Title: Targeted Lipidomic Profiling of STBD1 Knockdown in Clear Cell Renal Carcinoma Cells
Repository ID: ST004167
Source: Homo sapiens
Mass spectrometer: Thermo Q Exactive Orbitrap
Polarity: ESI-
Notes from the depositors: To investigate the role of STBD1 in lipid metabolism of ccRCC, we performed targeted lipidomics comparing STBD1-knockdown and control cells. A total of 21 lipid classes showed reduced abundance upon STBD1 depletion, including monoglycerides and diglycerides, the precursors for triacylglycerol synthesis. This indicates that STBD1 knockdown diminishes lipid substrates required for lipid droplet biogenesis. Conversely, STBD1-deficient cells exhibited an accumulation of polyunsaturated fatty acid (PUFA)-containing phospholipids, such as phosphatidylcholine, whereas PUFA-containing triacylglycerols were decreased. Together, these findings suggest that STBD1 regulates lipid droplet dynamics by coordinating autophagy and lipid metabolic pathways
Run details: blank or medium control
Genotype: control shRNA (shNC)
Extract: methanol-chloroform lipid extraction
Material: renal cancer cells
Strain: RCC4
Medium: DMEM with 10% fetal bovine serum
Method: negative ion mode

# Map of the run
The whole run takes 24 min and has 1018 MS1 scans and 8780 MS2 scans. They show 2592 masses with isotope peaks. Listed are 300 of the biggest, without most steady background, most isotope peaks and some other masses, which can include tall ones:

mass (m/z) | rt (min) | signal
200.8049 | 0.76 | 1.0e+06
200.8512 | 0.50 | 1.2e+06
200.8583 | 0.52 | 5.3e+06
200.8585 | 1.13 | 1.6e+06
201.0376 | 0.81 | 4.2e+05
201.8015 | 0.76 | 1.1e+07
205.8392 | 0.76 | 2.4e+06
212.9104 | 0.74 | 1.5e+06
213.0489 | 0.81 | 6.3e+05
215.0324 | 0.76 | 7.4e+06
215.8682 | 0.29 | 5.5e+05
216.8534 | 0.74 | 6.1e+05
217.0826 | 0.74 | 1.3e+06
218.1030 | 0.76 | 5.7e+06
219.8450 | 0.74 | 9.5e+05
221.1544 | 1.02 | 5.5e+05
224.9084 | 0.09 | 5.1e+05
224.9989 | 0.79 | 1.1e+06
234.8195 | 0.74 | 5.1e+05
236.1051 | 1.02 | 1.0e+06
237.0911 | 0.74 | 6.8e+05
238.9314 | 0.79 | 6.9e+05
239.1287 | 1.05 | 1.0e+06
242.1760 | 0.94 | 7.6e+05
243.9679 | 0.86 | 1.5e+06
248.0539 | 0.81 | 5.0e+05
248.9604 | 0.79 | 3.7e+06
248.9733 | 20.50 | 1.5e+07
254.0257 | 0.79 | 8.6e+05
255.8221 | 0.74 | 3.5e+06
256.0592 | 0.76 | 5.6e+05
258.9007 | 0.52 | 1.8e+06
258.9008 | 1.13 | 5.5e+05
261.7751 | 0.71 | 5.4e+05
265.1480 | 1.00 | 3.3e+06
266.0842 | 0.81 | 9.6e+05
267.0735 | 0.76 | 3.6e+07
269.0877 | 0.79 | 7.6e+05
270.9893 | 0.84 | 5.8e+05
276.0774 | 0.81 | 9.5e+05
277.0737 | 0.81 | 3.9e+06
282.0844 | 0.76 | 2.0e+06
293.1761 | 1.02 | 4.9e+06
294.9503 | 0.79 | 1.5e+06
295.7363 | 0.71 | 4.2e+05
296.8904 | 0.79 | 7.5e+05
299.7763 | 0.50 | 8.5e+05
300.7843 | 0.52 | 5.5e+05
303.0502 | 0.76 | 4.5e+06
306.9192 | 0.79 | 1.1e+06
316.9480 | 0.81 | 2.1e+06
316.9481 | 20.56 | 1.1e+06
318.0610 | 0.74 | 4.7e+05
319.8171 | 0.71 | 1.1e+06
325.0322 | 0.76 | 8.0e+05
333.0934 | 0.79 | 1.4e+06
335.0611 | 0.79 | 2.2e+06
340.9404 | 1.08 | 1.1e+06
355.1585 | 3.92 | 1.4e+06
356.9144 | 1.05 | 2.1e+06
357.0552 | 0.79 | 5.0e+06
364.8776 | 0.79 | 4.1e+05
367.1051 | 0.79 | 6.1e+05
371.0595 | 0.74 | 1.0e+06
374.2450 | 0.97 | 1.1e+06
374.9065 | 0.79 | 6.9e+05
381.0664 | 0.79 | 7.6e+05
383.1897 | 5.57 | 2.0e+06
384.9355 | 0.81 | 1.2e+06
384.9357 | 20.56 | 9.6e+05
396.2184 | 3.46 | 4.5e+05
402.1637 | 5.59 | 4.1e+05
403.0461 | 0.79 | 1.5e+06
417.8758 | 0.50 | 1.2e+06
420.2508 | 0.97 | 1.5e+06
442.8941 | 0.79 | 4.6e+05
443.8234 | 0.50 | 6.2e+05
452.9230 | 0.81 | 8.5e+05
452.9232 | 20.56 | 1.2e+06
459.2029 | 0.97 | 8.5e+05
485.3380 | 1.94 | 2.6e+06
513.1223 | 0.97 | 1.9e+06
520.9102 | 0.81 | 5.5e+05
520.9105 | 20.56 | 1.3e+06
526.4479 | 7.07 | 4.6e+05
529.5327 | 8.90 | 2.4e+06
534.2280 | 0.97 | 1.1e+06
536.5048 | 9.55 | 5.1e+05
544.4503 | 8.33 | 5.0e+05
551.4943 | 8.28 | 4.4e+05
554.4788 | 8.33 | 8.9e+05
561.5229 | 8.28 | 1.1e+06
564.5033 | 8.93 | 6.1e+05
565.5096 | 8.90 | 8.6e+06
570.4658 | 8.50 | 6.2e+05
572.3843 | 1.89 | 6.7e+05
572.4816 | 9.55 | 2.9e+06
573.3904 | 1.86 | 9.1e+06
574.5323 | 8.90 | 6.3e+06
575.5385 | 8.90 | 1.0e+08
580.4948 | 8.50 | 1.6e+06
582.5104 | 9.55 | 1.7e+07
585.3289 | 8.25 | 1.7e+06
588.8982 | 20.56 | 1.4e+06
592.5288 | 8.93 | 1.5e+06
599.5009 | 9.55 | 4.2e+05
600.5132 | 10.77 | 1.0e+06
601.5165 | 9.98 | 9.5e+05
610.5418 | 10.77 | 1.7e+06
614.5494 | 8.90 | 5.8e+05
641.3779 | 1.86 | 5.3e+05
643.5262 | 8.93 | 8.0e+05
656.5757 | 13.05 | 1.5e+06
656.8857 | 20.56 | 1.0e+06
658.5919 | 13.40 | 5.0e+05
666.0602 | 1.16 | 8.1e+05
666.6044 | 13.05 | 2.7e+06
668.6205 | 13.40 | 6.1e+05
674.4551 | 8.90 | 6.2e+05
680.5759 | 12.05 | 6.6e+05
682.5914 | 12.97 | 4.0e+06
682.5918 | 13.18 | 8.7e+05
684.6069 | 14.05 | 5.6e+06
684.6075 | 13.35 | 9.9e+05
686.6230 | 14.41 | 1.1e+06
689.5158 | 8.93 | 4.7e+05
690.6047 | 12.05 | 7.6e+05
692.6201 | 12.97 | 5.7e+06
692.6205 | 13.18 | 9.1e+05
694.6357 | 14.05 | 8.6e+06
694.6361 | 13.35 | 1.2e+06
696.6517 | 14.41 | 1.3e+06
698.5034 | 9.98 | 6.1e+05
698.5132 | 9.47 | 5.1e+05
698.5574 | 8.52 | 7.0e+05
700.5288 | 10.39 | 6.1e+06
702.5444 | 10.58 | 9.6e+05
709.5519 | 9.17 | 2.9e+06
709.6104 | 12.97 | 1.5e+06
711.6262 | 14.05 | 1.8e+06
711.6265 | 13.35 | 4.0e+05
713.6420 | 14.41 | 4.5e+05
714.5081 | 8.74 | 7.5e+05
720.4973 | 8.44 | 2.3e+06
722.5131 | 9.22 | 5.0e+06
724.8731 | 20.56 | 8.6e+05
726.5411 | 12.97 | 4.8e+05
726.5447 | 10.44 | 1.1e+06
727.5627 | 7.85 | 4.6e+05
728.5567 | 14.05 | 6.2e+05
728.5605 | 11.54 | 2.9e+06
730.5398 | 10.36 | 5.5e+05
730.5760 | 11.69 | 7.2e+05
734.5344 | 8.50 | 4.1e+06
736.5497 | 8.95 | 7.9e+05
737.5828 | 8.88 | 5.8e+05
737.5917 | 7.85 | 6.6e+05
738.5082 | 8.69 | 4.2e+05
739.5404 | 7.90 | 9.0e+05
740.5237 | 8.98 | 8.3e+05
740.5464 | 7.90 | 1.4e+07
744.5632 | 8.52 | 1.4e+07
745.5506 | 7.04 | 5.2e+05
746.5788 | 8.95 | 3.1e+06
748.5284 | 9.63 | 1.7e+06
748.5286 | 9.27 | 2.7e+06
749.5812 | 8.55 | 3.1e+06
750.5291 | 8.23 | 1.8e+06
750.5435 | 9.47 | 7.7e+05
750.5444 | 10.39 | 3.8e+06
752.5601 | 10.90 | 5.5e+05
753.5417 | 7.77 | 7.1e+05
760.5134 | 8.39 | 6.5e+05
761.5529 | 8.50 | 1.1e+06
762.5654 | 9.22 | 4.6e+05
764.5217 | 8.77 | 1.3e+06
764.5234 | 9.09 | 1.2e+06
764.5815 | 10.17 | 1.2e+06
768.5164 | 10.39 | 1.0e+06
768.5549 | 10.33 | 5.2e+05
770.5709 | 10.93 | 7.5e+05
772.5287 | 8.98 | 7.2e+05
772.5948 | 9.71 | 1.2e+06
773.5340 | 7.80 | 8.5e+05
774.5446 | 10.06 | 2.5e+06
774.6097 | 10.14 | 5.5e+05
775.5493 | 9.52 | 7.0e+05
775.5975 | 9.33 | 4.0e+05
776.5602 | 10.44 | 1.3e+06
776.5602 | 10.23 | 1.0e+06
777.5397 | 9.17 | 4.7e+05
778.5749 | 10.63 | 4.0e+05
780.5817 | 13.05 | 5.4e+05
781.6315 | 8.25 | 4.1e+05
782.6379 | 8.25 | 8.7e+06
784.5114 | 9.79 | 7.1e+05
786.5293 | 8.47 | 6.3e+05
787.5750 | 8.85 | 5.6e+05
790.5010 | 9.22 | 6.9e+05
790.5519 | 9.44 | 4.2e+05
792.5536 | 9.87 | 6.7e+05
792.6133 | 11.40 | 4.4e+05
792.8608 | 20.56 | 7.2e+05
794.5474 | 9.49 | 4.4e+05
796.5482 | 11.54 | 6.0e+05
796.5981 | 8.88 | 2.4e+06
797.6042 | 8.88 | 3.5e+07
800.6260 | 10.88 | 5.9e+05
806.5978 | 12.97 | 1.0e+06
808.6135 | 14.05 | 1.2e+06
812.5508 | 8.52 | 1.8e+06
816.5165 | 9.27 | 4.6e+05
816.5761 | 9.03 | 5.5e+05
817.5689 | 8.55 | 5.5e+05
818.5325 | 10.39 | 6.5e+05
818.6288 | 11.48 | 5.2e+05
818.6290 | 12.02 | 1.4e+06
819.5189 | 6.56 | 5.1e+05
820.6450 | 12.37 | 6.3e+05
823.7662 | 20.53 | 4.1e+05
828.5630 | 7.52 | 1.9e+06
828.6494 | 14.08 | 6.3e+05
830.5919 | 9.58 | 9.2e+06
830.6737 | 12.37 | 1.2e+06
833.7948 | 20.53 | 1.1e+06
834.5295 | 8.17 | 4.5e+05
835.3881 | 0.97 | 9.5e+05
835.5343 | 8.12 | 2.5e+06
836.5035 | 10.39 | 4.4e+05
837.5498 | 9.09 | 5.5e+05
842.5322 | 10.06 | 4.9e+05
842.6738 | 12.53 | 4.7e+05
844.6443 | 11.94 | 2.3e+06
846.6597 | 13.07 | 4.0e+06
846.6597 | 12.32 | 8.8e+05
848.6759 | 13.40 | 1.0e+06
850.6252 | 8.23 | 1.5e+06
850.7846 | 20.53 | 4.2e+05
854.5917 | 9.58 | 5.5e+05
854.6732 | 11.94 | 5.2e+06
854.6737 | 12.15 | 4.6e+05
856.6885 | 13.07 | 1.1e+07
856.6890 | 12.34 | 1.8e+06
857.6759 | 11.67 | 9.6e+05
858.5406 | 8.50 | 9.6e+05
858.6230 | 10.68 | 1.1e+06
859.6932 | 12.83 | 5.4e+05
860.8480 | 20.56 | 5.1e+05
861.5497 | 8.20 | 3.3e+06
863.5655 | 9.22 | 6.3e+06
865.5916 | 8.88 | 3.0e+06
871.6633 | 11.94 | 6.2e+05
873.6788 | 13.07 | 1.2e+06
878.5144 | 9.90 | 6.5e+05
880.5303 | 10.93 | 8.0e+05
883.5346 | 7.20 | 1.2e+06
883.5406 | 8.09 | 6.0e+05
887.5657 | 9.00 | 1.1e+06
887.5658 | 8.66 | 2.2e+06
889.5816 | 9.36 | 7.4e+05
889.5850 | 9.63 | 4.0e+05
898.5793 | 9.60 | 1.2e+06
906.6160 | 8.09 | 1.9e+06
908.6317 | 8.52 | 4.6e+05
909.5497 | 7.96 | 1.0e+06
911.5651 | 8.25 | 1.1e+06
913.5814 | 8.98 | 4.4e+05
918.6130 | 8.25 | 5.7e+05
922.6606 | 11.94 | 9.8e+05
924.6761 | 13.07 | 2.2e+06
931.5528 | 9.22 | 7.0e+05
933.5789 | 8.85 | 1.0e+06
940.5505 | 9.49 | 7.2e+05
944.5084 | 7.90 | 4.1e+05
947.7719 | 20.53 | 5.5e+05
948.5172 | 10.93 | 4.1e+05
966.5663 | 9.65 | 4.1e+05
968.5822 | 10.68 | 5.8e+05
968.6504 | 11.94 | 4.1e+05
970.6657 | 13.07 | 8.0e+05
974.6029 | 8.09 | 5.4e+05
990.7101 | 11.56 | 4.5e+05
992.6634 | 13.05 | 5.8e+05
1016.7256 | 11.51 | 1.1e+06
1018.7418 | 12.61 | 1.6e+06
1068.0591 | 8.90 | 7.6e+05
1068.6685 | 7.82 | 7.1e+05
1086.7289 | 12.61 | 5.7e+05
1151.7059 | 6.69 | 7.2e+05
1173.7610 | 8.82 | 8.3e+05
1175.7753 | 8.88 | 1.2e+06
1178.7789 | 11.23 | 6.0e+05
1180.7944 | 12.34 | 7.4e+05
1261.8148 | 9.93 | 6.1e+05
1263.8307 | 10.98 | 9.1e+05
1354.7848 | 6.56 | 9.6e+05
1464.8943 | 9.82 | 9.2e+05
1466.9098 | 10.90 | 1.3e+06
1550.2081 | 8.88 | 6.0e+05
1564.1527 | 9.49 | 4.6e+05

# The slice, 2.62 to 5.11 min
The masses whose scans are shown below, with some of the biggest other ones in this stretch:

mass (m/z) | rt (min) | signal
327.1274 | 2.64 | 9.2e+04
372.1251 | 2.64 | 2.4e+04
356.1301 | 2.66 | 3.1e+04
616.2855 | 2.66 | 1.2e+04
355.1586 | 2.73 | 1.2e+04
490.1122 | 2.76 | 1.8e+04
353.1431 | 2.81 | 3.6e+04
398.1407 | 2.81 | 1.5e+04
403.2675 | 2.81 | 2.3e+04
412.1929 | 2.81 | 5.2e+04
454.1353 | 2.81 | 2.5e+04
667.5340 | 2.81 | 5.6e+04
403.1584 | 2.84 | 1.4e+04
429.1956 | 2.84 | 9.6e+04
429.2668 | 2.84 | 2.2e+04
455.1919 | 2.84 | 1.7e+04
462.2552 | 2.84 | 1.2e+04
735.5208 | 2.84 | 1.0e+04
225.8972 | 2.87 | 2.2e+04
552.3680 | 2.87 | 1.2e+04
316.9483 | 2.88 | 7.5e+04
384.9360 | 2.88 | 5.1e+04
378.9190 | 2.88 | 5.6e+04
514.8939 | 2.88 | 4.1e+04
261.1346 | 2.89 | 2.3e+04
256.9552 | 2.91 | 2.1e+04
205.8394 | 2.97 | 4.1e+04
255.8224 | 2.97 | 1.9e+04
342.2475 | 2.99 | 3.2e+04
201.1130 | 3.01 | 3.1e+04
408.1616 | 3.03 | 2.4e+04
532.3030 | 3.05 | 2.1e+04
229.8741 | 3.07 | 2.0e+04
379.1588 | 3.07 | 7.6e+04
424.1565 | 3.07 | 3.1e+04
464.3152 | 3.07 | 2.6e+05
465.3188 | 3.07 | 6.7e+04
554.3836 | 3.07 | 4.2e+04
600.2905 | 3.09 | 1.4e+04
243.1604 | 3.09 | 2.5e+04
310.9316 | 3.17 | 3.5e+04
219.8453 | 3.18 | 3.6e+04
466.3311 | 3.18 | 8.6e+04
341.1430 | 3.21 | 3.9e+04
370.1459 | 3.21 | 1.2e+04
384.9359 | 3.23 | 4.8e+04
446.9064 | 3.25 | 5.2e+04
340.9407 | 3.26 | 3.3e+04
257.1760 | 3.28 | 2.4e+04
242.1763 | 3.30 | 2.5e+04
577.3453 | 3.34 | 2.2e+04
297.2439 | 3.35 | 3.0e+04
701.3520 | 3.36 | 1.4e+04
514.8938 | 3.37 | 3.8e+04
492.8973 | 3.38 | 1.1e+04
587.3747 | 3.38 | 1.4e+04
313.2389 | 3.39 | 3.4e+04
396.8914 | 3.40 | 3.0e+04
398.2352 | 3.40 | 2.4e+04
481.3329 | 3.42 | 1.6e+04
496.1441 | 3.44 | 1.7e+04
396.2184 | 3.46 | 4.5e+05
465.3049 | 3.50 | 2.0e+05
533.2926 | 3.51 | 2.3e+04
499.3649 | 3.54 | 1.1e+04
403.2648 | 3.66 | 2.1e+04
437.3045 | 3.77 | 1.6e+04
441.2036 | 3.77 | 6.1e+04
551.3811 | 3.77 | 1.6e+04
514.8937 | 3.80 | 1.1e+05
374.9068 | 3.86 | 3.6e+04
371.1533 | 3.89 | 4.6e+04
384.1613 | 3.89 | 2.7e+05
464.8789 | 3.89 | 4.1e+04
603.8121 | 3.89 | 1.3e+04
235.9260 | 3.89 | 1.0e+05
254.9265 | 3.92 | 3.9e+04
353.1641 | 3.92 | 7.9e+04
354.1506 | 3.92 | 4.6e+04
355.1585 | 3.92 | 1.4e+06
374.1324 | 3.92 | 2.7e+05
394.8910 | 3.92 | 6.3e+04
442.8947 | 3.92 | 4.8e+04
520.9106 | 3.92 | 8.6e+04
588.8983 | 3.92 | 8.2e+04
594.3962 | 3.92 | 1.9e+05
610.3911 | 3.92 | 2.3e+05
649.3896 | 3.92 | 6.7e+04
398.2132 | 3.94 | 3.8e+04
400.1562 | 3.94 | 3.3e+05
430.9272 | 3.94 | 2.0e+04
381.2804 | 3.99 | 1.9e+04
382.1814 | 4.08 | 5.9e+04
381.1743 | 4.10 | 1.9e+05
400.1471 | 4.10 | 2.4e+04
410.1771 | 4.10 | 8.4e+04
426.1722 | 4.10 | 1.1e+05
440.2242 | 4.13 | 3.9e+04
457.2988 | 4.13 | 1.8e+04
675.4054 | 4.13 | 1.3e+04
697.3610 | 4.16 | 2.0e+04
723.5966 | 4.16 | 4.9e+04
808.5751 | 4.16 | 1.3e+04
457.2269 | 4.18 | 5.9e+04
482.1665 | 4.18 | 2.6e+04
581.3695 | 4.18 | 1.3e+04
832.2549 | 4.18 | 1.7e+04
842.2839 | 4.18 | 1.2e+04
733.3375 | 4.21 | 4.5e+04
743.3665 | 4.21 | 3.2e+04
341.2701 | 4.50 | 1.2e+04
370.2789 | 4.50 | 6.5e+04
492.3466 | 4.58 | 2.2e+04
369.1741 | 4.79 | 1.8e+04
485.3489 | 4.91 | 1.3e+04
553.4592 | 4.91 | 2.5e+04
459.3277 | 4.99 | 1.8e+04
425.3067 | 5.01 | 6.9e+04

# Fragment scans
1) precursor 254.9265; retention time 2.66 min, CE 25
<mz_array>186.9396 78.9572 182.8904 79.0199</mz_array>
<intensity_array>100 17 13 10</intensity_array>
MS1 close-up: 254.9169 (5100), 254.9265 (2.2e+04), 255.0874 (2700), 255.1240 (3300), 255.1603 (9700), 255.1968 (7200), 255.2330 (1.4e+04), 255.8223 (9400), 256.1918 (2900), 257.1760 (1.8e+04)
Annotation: Likely inorganic or metal-containing ion. The spectrum may be mixed.

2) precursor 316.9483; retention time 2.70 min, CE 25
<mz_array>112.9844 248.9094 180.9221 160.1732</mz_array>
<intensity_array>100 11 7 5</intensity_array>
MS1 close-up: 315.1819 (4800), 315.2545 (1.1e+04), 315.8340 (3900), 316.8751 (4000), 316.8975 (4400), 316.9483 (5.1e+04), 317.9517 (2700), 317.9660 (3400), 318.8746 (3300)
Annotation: Likely inorganic or metal-containing ion.

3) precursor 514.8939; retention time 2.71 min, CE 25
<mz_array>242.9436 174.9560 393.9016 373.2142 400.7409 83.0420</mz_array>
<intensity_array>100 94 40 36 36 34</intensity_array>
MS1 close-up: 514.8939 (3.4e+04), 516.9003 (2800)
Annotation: Likely inorganic or metal-containing ion.

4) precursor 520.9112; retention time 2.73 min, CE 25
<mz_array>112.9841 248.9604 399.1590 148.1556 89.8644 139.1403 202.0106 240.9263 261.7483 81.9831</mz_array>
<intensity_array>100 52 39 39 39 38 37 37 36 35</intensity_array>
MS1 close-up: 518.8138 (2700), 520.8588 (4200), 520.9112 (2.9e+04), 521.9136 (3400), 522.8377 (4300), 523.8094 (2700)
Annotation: Likely inorganic or metal-containing ion.

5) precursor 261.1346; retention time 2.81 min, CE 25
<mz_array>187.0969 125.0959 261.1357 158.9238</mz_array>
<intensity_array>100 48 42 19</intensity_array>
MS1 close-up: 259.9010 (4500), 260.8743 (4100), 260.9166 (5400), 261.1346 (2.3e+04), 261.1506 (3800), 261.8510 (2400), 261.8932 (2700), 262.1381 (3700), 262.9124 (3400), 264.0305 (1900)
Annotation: Tentative composition C12H21O6-.
Fragment ions: 261.1357 = C12H21O6- precursor; 187.0969 = C9H15O4- loss of C3H6O2

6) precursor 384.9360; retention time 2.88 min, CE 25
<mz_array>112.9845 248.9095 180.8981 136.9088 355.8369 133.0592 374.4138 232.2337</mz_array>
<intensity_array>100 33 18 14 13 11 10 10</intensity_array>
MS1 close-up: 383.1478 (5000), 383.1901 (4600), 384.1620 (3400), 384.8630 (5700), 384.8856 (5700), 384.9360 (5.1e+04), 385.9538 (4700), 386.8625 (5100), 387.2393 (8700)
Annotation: Likely inorganic or metal-containing ion. This scan alone may not settle the call.

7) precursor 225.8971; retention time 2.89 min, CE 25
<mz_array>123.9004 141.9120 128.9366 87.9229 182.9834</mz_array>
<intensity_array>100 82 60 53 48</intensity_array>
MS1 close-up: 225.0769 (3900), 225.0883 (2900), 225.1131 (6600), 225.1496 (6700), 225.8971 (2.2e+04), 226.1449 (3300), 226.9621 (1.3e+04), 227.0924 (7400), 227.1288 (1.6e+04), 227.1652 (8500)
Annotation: Likely inorganic or metal-containing ion.

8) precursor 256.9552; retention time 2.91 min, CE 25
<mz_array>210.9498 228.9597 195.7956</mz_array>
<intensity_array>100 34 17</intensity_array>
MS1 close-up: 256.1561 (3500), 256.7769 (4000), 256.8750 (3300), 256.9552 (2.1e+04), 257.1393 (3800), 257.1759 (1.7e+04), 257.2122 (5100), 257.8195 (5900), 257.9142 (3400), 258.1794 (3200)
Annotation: Likely inorganic or metal-containing ion. This scan alone may not settle the call. The spectrum may be mixed.

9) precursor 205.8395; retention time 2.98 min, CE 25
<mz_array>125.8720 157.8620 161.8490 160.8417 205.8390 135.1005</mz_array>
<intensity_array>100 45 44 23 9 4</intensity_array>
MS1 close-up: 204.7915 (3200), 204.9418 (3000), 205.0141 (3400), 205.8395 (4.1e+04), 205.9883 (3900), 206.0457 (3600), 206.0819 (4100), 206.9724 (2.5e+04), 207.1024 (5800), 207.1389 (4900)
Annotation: Likely inorganic or metal-containing ion.

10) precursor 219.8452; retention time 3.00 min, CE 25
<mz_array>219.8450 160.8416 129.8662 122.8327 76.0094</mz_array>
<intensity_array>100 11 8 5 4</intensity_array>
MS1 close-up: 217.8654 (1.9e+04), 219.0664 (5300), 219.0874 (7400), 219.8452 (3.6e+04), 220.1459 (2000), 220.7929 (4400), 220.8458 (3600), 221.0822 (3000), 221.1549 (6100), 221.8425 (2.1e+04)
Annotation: Likely inorganic or metal-containing ion.

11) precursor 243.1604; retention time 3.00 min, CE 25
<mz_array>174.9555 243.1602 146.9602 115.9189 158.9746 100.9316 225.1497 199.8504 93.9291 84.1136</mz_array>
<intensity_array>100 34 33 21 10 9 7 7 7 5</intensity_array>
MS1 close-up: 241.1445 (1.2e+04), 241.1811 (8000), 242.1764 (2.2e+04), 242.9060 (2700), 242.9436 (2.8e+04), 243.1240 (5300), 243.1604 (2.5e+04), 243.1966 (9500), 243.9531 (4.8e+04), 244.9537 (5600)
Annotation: Tentative composition C13H23O4-. Much of the strong signal is not assigned to this ion. The spectrum may be mixed.

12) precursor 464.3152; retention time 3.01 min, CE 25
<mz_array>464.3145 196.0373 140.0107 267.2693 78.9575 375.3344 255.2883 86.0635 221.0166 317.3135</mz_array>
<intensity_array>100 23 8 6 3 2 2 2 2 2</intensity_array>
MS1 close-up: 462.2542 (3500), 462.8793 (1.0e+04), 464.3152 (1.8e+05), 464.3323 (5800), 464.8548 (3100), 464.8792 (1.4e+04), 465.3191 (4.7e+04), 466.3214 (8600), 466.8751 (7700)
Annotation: Ion formula C23H47NO6P-; adduct and structure open. Class: Glycerophospholipids.
Fragment ions: 464.3145 = C23H47NO6P- precursor; 267.2693 = C18H35O-; 196.0373 = C5H11NO5P-

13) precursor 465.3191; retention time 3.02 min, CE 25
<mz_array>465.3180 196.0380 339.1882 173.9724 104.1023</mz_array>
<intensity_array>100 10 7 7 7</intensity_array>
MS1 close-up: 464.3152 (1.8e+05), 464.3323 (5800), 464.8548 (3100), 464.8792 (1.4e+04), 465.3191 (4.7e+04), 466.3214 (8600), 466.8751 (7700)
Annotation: Ion formula C23H47NO6P-; adduct and structure open. The selected precursor is its M+1 isotope peak.

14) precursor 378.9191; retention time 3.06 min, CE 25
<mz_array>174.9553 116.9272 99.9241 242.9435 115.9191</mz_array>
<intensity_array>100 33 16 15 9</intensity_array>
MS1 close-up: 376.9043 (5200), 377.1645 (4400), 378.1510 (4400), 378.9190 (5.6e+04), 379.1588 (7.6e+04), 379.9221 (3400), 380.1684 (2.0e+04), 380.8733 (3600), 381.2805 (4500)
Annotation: Likely inorganic or metal-containing ion. The spectrum may be mixed.

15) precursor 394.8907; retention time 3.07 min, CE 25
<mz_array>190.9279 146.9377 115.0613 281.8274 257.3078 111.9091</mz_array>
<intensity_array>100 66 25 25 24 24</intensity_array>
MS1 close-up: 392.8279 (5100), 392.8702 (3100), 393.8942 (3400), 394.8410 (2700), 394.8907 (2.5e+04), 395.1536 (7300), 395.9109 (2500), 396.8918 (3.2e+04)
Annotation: Likely inorganic or metal-containing ion.

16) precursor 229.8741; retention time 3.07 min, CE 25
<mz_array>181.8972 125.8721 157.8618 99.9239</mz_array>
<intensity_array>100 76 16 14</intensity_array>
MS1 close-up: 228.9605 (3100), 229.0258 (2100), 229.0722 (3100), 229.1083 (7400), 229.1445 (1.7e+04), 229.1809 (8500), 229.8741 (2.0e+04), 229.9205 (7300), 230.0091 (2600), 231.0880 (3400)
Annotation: Likely inorganic or metal-containing ion.

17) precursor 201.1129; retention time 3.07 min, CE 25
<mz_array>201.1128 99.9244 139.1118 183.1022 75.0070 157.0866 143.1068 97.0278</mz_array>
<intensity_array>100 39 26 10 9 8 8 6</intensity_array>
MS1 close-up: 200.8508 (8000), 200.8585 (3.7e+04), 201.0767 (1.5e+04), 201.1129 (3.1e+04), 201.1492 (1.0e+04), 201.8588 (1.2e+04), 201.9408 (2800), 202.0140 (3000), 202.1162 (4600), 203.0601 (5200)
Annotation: Tentative composition C10H17O4-. The call may need more than this one scan. The spectrum may be mixed.

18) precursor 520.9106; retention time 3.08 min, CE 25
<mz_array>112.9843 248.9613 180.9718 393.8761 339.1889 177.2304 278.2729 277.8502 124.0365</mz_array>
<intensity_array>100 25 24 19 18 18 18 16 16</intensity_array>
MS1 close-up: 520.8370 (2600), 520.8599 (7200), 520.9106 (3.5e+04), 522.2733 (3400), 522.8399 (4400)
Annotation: Likely inorganic or metal-containing ion.

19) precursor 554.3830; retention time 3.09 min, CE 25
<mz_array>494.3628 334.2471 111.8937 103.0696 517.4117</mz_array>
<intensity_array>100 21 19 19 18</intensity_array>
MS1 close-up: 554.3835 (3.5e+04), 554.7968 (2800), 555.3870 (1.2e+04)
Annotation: Tentative composition C27H57NO8P-. Class: Glycerophospholipids.
Fragment ions: 494.3628 = C25H53NO6P- loss of C2H4O2

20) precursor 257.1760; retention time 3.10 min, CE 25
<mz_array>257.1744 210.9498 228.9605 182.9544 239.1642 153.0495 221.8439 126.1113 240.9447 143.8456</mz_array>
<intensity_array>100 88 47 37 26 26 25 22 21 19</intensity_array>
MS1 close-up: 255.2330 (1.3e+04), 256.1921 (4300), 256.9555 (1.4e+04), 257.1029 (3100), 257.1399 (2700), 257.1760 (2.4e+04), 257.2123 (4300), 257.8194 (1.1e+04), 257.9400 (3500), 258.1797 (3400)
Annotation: Ion formula C14H25O4-; adduct and structure open. Much of the strong signal is not assigned to this ion.

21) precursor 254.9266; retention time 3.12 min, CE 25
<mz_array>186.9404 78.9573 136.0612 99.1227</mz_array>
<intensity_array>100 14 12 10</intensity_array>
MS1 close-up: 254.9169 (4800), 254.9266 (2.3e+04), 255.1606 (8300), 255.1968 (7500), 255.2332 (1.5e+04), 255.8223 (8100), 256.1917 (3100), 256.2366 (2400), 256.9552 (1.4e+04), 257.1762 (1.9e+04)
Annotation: Likely inorganic or metal-containing ion. The spectrum may be mixed.

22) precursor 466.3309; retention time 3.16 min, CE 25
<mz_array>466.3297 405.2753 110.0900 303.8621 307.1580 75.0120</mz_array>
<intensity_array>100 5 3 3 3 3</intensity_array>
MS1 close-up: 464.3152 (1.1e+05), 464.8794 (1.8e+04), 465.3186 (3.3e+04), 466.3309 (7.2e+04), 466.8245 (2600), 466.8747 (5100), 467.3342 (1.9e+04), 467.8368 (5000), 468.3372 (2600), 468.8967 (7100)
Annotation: Tentative composition C23H49NO6P-. This scan alone may not settle the call.

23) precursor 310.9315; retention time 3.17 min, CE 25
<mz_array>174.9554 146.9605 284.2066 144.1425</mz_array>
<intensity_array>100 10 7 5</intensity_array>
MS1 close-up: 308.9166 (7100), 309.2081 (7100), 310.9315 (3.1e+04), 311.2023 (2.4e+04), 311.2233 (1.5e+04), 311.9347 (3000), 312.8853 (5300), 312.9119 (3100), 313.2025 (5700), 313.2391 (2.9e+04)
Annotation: Likely inorganic or metal-containing ion. The spectrum may be mixed.

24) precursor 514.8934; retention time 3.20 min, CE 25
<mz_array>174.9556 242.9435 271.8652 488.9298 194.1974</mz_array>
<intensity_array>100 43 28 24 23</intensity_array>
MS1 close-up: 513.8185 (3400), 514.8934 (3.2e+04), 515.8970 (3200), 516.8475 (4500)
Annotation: Likely inorganic or metal-containing ion.

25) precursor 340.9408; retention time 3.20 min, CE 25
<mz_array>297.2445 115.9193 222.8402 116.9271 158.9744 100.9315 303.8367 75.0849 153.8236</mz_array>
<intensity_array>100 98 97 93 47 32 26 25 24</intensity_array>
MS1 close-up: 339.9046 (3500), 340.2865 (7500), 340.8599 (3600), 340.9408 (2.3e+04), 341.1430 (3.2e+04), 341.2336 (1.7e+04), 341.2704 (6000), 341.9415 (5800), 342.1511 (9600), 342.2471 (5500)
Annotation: Likely inorganic or metal-containing ion. The spectrum may be mixed.

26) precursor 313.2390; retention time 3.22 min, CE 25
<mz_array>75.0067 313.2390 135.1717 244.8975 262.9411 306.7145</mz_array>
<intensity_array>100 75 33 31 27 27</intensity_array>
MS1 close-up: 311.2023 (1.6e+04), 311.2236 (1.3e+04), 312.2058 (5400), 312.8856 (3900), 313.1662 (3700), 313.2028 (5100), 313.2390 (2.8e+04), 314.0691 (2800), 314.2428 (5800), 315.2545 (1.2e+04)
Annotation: Tentative composition C18H33O4-. This scan alone may not settle the call. Much of the strong signal is not assigned to this ion.

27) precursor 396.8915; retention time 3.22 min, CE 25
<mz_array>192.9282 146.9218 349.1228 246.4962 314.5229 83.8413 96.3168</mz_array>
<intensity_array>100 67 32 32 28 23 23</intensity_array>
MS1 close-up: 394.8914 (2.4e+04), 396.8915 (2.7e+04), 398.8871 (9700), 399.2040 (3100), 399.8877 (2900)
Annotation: Likely inorganic or metal-containing ion. This scan alone may not settle the call.

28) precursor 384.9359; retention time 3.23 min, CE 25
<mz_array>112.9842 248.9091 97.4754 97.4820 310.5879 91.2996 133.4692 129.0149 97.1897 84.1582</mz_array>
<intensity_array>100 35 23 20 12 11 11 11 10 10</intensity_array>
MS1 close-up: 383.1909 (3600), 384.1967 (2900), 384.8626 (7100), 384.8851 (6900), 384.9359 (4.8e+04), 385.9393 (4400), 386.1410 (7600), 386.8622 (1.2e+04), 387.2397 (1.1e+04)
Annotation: Likely inorganic or metal-containing ion. This scan alone may not settle the call.

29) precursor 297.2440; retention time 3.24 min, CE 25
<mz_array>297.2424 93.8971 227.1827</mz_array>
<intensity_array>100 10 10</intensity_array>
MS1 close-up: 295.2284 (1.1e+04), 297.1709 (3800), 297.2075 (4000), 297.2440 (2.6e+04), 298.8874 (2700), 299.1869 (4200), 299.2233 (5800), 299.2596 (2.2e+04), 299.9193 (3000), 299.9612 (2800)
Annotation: Tentative composition C18H33O3-. This scan alone may not settle the call.

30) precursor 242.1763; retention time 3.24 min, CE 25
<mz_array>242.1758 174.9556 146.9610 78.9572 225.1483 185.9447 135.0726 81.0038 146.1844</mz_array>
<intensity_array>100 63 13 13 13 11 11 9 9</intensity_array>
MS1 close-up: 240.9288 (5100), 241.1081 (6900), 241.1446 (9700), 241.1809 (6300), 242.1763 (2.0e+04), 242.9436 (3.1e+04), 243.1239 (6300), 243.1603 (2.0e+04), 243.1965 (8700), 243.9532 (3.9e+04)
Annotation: Tentative composition C13H24NO3-. The call may need more than this one scan.

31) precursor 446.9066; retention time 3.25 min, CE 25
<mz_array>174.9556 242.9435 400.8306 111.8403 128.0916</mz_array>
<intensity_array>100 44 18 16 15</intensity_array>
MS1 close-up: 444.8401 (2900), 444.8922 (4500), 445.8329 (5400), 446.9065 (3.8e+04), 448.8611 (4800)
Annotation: Likely inorganic or metal-containing ion.

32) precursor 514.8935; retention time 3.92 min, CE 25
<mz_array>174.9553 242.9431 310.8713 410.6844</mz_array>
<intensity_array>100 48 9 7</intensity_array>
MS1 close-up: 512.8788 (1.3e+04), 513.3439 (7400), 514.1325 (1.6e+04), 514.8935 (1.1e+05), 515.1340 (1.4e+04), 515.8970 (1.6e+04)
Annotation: Likely inorganic or metal-containing ion.

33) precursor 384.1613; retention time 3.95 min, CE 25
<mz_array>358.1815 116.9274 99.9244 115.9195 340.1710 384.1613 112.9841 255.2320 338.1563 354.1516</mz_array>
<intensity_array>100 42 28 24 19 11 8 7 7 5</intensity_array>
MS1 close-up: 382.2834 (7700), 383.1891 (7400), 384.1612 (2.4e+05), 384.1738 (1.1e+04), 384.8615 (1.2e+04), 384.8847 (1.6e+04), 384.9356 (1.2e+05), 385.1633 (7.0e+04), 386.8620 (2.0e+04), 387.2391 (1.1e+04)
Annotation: Likely iron adduct ion: FeC18H32O5-.

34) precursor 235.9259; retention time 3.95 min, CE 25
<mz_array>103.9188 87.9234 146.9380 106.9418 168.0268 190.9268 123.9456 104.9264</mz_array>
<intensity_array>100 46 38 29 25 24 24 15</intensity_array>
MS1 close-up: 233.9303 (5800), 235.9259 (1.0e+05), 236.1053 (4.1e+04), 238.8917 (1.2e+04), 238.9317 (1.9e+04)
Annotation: Likely inorganic or metal-containing ion.

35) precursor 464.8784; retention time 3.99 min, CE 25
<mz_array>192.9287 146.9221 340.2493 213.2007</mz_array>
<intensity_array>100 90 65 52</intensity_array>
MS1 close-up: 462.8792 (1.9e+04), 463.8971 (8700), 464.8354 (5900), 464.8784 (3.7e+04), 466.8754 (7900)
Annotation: Likely inorganic or metal-containing ion. This scan alone may not settle the call.

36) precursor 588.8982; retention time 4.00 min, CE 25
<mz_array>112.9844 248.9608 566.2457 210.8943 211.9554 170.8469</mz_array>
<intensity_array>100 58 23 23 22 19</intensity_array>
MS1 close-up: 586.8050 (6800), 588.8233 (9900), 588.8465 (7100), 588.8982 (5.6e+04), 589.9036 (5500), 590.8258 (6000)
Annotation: Likely inorganic or metal-containing ion.

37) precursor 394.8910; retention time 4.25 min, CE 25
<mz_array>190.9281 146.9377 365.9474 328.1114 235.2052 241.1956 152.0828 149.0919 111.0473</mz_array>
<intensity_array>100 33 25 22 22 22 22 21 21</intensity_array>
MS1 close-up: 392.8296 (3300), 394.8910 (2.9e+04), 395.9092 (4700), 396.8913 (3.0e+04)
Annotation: Likely inorganic or metal-containing ion. This scan alone may not settle the call.

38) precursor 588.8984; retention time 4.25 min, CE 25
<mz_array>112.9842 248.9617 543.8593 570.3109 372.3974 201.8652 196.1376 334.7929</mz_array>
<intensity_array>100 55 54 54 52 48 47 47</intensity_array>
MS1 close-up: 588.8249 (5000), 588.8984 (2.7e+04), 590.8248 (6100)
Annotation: Likely inorganic or metal-containing ion.

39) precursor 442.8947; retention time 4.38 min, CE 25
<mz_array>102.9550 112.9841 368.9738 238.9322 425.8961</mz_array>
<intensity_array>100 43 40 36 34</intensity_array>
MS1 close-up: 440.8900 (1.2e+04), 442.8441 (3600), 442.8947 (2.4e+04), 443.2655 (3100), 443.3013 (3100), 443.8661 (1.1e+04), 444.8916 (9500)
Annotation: Likely inorganic or metal-containing ion.

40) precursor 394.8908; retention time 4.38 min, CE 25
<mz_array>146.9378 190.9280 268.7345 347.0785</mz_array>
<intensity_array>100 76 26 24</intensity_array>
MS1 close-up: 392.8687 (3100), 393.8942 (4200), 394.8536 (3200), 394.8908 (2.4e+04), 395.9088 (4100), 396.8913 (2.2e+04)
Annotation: Likely inorganic or metal-containing ion.

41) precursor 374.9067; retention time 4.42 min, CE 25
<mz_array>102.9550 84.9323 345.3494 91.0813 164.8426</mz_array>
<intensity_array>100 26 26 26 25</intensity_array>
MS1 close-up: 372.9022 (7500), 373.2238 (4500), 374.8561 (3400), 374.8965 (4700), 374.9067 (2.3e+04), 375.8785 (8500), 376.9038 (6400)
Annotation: Likely inorganic or metal-containing ion.

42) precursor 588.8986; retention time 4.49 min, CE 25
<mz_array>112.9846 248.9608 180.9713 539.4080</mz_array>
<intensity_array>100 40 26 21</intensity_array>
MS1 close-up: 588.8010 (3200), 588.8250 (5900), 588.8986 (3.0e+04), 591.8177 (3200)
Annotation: Likely inorganic or metal-containing ion.

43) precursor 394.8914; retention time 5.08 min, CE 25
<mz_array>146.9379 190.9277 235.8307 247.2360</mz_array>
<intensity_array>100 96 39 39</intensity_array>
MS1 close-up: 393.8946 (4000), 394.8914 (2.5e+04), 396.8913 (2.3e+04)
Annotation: Likely inorganic or metal-containing ion.

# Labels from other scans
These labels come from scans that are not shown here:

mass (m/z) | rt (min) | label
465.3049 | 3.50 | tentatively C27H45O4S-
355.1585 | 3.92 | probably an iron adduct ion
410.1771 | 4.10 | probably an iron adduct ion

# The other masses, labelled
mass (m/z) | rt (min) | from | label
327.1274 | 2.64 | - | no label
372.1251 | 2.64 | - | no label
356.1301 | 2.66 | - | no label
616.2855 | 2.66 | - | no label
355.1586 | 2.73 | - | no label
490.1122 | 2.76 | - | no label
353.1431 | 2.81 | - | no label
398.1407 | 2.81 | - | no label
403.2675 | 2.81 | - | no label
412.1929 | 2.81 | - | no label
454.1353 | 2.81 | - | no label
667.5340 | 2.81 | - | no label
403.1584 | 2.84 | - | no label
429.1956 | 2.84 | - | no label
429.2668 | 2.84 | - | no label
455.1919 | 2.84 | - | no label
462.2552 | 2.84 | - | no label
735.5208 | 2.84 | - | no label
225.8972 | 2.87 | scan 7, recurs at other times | probably an inorganic or metal-containing ion (perhaps background, or a peak's tail)
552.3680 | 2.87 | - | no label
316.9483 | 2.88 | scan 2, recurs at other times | probably an inorganic or metal-containing ion (perhaps background, or a peak's tail)
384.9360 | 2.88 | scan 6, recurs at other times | probably an inorganic or metal-containing ion (perhaps background, or a peak's tail)
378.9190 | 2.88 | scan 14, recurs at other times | probably an inorganic or metal-containing ion (perhaps background, or a peak's tail)
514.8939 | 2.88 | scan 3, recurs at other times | probably an inorganic or metal-containing ion (perhaps background, or a peak's tail)
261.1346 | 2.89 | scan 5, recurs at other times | tentatively C12H21O6- (perhaps background, or a peak's tail)
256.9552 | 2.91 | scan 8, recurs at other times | probably an inorganic or metal-containing ion (perhaps background, or a peak's tail)
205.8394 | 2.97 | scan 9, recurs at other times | probably an inorganic or metal-containing ion (perhaps background, or a peak's tail)
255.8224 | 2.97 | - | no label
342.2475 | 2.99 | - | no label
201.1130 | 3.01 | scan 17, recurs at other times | tentatively C10H17O4- (the spectrum may be mixed) (perhaps background, or a peak's tail)
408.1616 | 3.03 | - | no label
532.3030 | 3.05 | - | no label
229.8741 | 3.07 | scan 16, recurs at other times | probably an inorganic or metal-containing ion (perhaps background, or a peak's tail)
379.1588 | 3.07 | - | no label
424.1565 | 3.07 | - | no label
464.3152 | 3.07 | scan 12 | C23H47NO6P-
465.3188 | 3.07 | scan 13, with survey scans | probably an isotope peak of 464.3152
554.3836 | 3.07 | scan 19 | tentatively C27H57NO8P-
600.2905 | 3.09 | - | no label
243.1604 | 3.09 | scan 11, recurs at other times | tentatively C13H23O4- (the spectrum may be mixed) (perhaps background, or a peak's tail)
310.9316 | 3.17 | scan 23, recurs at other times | probably an inorganic or metal-containing ion (perhaps background, or a peak's tail)
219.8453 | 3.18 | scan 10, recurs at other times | probably an inorganic or metal-containing ion (perhaps background, or a peak's tail)
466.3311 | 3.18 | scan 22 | tentatively C23H49NO6P-
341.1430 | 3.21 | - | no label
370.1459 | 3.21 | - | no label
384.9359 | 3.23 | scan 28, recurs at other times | probably an inorganic or metal-containing ion (perhaps background, or a peak's tail)
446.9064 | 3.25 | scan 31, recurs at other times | probably an inorganic or metal-containing ion (perhaps background, or a peak's tail)
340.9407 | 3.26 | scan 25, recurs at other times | probably an inorganic or metal-containing ion (perhaps background, or a peak's tail)
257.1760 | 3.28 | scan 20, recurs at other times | probably C14H25O4- (the spectrum may be mixed) (perhaps background, or a peak's tail)
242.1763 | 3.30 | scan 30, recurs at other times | tentatively C13H24NO3- (perhaps background, or a peak's tail)
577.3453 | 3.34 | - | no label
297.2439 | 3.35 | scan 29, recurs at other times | tentatively C18H33O3- (perhaps background, or a peak's tail)
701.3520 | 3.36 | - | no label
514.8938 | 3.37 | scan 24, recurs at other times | probably an inorganic or metal-containing ion (perhaps background, or a peak's tail)
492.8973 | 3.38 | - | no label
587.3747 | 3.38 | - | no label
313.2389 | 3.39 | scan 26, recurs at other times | tentatively C18H33O4- (the spectrum may be mixed) (perhaps background, or a peak's tail)
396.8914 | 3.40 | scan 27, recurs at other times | probably an inorganic or metal-containing ion (perhaps background, or a peak's tail)
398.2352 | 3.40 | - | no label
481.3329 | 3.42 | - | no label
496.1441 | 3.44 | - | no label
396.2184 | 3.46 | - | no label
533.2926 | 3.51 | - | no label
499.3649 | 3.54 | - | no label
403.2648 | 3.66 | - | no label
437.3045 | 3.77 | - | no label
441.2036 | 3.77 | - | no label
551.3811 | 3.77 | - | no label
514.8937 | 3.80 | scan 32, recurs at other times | probably an inorganic or metal-containing ion (perhaps background, or a peak's tail)
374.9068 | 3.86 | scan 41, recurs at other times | probably an inorganic or metal-containing ion (perhaps background, or a peak's tail)
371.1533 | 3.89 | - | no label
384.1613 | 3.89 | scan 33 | probably an iron adduct ion
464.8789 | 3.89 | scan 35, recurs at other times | probably an inorganic or metal-containing ion (perhaps background, or a peak's tail)
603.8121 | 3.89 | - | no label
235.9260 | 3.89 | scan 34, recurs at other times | probably an inorganic or metal-containing ion (perhaps background, or a peak's tail)
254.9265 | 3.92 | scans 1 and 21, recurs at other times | probably an inorganic or metal-containing ion (perhaps background, or a peak's tail)
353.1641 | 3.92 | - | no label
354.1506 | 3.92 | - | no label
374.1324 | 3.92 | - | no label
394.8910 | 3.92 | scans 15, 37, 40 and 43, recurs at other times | probably an inorganic or metal-containing ion (perhaps background, or a peak's tail)
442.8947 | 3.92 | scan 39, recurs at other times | probably an inorganic or metal-containing ion (perhaps background, or a peak's tail)
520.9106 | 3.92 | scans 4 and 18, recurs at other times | probably an inorganic or metal-containing ion (perhaps background, or a peak's tail)
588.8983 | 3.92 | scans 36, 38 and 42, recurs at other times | probably an inorganic or metal-containing ion (perhaps background, or a peak's tail)
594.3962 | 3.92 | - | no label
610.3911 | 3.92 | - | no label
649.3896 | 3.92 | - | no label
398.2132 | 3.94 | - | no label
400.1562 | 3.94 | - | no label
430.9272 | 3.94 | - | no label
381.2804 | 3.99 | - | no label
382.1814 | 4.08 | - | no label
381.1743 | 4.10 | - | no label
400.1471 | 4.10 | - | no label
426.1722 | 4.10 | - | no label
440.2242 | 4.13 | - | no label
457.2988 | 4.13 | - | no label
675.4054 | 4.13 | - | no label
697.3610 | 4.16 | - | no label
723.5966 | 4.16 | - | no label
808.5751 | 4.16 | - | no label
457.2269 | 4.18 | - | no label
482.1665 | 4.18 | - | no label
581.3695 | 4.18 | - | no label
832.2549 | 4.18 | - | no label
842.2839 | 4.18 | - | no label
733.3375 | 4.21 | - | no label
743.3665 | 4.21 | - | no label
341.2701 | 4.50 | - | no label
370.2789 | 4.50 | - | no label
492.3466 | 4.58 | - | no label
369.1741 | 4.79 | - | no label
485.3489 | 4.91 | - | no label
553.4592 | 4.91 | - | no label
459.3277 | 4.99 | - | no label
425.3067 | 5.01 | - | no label